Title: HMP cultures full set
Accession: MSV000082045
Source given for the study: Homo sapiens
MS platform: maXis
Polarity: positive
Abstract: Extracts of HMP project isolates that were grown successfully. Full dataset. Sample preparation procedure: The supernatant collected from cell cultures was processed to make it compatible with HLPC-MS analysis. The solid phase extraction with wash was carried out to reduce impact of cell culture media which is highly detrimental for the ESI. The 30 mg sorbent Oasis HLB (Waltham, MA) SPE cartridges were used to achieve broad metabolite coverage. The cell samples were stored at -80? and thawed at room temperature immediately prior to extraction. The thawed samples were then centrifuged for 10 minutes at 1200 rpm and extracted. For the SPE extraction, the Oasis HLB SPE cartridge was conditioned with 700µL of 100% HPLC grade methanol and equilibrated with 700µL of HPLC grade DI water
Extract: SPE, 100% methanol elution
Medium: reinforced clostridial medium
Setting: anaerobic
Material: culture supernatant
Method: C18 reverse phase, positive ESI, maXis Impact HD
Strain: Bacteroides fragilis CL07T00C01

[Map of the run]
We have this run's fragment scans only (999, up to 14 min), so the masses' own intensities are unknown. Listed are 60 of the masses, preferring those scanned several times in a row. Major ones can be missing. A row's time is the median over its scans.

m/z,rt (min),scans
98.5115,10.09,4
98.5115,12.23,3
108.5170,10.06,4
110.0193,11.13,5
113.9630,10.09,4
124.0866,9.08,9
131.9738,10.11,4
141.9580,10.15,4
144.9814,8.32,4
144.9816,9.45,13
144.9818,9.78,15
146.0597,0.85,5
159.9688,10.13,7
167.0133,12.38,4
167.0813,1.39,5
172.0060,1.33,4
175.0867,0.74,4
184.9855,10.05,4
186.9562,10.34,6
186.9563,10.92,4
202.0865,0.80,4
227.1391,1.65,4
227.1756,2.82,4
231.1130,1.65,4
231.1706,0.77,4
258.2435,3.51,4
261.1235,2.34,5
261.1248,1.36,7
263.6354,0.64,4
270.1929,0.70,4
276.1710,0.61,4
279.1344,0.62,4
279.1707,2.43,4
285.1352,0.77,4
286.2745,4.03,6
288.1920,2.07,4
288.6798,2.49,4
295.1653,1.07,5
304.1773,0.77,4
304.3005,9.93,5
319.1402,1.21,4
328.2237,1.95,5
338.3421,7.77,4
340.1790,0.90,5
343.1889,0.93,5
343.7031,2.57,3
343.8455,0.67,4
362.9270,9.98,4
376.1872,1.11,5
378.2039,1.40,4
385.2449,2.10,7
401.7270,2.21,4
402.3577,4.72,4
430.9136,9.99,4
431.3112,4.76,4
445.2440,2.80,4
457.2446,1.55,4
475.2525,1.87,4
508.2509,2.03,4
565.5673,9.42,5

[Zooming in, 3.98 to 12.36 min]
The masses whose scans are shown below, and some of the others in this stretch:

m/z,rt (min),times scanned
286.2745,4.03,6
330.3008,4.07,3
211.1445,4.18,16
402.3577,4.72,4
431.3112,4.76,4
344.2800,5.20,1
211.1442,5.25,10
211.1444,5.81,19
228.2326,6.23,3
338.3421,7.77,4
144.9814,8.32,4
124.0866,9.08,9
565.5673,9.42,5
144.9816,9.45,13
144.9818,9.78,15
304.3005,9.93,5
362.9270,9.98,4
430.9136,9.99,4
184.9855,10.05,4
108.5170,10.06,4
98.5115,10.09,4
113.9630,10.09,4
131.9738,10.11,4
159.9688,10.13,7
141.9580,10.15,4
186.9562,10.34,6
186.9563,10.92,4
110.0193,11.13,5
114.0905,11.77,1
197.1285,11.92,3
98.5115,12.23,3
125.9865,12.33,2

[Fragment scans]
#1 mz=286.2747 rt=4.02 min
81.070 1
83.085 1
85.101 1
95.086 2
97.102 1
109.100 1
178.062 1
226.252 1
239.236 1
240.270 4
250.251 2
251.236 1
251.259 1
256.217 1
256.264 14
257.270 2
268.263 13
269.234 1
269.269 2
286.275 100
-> C17H36NO2+; most likely C17H35NO2 as [M+H]+. No structure assigned.
Peaks: 286.275 C17H36NO2+ (precursor); 268.263 C17H34NO+ loss of H2O; 256.264 C16H34NO+ loss of CH2O; 251.236 C17H31O+ loss of H2O + NH3; 250.251 C17H32N+ loss of 2 H2O; 240.270 C16H34N+ loss of CH2O2; 239.236 C16H31O+ loss of CH5NO; 226.252 C15H32N+ loss of C2H4O2; 97.102 C7H13+; 95.086 C7H11+; 85.101 C6H13+; 83.085 C6H11+; 81.070 C6H9+
Candidates for C17H35NO2 [M+H]+, with the chance of each: 3-dehydro-15-methylhexadecasphinganine, CC(C)CCCCCCCCCCCC(=O)C(N)CO: 0.16; 2-amino-1-hydroxyheptadecan-3-one, CCCCCCCCCCCCCCC(=O)C(N)CO: 0.07; not listed: 0.77

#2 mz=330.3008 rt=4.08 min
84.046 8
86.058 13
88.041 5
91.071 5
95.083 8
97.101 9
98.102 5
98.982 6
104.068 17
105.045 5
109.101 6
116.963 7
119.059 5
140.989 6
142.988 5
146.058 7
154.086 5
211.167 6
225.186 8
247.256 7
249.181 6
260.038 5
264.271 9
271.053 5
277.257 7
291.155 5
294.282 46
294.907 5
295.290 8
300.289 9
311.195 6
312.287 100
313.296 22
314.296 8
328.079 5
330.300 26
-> Ion formula C19H40NO3+; adduct and structure open.
Peaks: 330.300 C19H40NO3+ (precursor); 312.287 C19H38NO2+ loss of H2O; 300.289 C18H38NO2+ loss of CH2O; 109.101 C8H13+; 97.101 C7H13+

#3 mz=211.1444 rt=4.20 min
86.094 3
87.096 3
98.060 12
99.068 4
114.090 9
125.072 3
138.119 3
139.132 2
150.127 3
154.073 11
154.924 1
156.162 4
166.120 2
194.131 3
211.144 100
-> C11H19N2O2+; most likely C11H18N2O2 as [M+H]+. No structure assigned.
Peaks: 211.144 C11H19N2O2+ (precursor); 154.073 C7H10N2O2+•; 150.127 C10H16N+ loss of CH3NO2; 114.090 C6H12NO+ loss of C5H7NO; 98.060 C5H8NO+
Candidates for C11H18N2O2 [M+H]+, with the chance of each: Cyclo(proline-leucine), CC(C)CC1NC(=O)C2CCCN2C1=O: 0.34; CCCCC1NC(=O)C2CCCN2C1=O: 0.07; not listed: 0.59

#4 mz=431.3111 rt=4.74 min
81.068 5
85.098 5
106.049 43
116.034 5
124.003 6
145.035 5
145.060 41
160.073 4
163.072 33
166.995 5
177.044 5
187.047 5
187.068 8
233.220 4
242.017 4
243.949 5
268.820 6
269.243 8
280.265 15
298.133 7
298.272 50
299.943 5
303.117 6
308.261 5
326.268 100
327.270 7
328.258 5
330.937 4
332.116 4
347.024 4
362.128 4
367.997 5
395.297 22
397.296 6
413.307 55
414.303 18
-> C22H43N2O6+; most likely C22H42N2O6 as [M+H]+. No structure assigned. Likely class: Carboxylic acids and derivatives.
Peaks: 326.268 C19H36NO3+; 298.272 C18H36NO2+; 280.265 C18H34NO+; 233.220 C12H29N2O2+; 163.072 C5H11N2O4+; 145.060 C5H9N2O3+; 116.034 C4H6NO3+; 106.049 C3H8NO3+
Candidates for C22H42N2O6 [M+H]+, with the chance of each: N-3-hydroxy-13-methyl-hexadecanoyl glycyl-serine, CC(C)CCCCCCCCCCCC(O)CC(=O)NCC(=O)NC(CO)C(=O)O: 0.46; CCCCCCCCCCCCCCC(O)CC(=O)NCC(=O)NC(CO)C(=O)O (in silico): 0.04; not listed: 0.50

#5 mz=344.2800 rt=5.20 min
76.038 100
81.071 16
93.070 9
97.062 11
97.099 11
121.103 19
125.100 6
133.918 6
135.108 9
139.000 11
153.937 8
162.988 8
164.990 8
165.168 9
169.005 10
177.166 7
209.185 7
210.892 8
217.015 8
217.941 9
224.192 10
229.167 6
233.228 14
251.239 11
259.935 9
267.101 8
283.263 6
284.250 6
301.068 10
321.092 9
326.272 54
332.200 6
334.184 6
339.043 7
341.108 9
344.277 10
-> Ion formula C19H38NO4+; adduct and structure open.

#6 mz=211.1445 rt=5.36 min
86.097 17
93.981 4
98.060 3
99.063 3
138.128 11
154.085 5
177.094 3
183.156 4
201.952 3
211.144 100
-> C11H19N2O2+; most likely C11H18N2O2 as [M+H]+. No structure assigned. Likely class: Carboxylic acids and derivatives.
Peaks: 211.144 C11H19N2O2+ (precursor); 154.085 C8H12NO2+ loss of C3H7N; 138.128 C9H16N+ loss of C2H3NO2; 98.060 C5H8NO+; 86.097 C5H12N+
Candidates for C11H18N2O2 [M+H]+, with the chance of each: Cyclo(proline-leucine), CC(C)CC1NC(=O)C2CCCN2C1=O: 0.34; CCCCC1NC(=O)C2CCCN2C1=O: 0.06; not listed: 0.60

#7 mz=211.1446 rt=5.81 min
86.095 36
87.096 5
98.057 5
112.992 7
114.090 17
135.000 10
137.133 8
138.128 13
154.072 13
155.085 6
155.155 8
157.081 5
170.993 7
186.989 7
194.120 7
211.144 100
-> Cyclo(proline-leucine), CC(C)CC1NC(=O)C2CCCN2C1=O or a close isomer (C11H18N2O2, [M+H]+). Likely class: Carboxylic acids and derivatives.
Peaks: 211.144 C11H19N2O2+ (precursor); 155.155 C9H19N2+ loss of C2O2; 154.072 C7H10N2O2+•; 138.128 C9H16N+ loss of C2H3NO2; 137.133 C10H17+ loss of CH2N2O2; 86.095 C5H12N+
Candidates for C11H18N2O2 [M+H]+, with the chance of each: Cyclo(proline-leucine), CC(C)CC1NC(=O)C2CCCN2C1=O: 0.43; CCCCC1NC(=O)C2CCCN2C1=O: 0.04; not listed: 0.53

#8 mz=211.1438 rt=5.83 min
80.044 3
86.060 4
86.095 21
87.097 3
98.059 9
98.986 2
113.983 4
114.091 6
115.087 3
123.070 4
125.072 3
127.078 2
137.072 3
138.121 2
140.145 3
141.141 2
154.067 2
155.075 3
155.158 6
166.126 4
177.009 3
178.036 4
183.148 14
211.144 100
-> Ion formula C11H19N2O2+; adduct and structure open. Likely class: Carboxylic acids and derivatives.
Peaks: 211.144 C11H19N2O2+ (precursor); 183.148 C10H19N2O+ loss of CO; 125.072 C6H9N2O+ loss of C5H10O; 115.087 C5H11N2O+ loss of C6H8O; 114.091 C6H12NO+ loss of C5H7NO; 98.059 C5H8NO+; 86.095 C5H12N+; 86.060 C4H8NO+
Candidates for C11H18N2O2 [M+H]+, with the chance of each: Cyclo(proline-leucine), CC(C)CC1NC(=O)C2CCCN2C1=O: 0.08; CCCCC1NC(=O)C2CCCN2C1=O: 0.05; not listed: 0.87

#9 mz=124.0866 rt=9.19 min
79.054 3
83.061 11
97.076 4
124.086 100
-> Ion formula C6H10N3+; adduct and structure open.
Peaks: 124.086 C6H10N3+ (precursor); 97.076 C5H9N2+ loss of HCN; 83.061 C4H7N2+ loss of C2H3N

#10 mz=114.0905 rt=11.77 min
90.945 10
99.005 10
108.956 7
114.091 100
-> Best ion formula, uncertain: C6H12NO+.

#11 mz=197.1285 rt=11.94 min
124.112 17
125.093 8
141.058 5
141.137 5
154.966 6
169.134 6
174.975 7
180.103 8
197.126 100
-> Ion formula C10H17N2O2+; adduct and structure open.
Peaks: 197.126 C10H17N2O2+ (precursor); 180.103 C10H14NO2+ loss of NH3; 169.134 C9H17N2O+ loss of CO; 141.137 C8H17N2+ loss of C2O2; 124.112 C8H14N+ loss of C2H3NO2

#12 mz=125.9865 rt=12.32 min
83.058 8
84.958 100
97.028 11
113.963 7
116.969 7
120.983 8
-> Probably not a sample metabolite as such: calcium adduct ion, CaC3H4NO2+. A better scan would help confirm this.

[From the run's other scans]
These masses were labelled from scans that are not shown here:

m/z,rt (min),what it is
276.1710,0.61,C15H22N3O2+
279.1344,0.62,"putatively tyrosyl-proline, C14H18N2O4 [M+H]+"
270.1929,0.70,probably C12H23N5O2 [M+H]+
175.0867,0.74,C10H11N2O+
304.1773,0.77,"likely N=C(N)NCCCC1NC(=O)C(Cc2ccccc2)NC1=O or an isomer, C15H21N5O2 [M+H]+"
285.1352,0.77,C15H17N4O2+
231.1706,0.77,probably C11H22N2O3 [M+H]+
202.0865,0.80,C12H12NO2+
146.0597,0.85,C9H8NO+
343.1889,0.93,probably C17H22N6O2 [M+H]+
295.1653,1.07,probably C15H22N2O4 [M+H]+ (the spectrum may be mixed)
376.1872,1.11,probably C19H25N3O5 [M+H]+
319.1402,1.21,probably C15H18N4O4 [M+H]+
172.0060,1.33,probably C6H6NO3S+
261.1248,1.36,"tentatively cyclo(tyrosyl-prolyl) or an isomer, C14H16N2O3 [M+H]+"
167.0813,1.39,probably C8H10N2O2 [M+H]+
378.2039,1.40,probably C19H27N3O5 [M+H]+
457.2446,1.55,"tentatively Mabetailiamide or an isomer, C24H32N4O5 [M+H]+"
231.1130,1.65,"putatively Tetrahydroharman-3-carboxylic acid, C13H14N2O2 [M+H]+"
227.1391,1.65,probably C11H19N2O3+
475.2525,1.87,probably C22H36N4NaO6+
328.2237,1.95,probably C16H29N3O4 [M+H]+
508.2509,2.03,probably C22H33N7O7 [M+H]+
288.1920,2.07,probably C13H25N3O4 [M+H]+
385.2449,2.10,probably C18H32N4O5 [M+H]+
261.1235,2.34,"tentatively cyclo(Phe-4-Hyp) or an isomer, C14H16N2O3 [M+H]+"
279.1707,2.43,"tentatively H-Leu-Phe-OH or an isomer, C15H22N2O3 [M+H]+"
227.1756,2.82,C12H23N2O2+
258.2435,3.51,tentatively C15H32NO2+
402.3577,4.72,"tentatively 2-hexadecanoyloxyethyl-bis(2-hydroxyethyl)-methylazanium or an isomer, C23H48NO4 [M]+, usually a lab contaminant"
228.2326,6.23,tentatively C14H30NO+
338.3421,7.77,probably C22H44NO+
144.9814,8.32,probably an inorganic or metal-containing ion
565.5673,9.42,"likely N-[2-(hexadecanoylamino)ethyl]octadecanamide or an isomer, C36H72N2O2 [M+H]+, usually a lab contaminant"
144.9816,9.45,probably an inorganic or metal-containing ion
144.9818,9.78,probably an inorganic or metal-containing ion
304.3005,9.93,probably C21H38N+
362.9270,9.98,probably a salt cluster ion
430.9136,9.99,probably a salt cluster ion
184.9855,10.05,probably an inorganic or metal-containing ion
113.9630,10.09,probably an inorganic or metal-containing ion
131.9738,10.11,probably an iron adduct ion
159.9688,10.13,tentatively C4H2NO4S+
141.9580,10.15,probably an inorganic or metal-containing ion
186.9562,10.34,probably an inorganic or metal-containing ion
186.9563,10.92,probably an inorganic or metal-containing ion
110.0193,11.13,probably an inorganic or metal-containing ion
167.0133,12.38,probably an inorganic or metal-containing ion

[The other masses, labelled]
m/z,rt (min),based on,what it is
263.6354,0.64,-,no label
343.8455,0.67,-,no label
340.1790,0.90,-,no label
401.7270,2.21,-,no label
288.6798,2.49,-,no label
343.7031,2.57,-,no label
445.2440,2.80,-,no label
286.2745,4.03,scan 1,probably C17H35NO2 [M+H]+
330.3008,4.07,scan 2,C19H40NO3+
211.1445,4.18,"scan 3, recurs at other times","probably C11H18N2O2 [M+H]+ (perhaps background, or a peak's tail)"
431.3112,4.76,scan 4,probably C22H42N2O6 [M+H]+
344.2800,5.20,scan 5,probably C19H38NO4+
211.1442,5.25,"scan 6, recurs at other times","probably C11H18N2O2 [M+H]+ (perhaps background, or a peak's tail)"
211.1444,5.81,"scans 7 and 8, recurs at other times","Cyclo(proline-leucine) or an isomer, C11H18N2O2 [M+H]+ (perhaps background, or a peak's tail)"
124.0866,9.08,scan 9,C6H10N3+
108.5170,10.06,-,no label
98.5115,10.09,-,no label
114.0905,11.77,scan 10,tentatively C6H12NO+
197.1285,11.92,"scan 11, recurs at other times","C10H17N2O2+ (perhaps background, or a peak's tail)"
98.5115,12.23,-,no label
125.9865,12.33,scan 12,probably a calcium adduct ion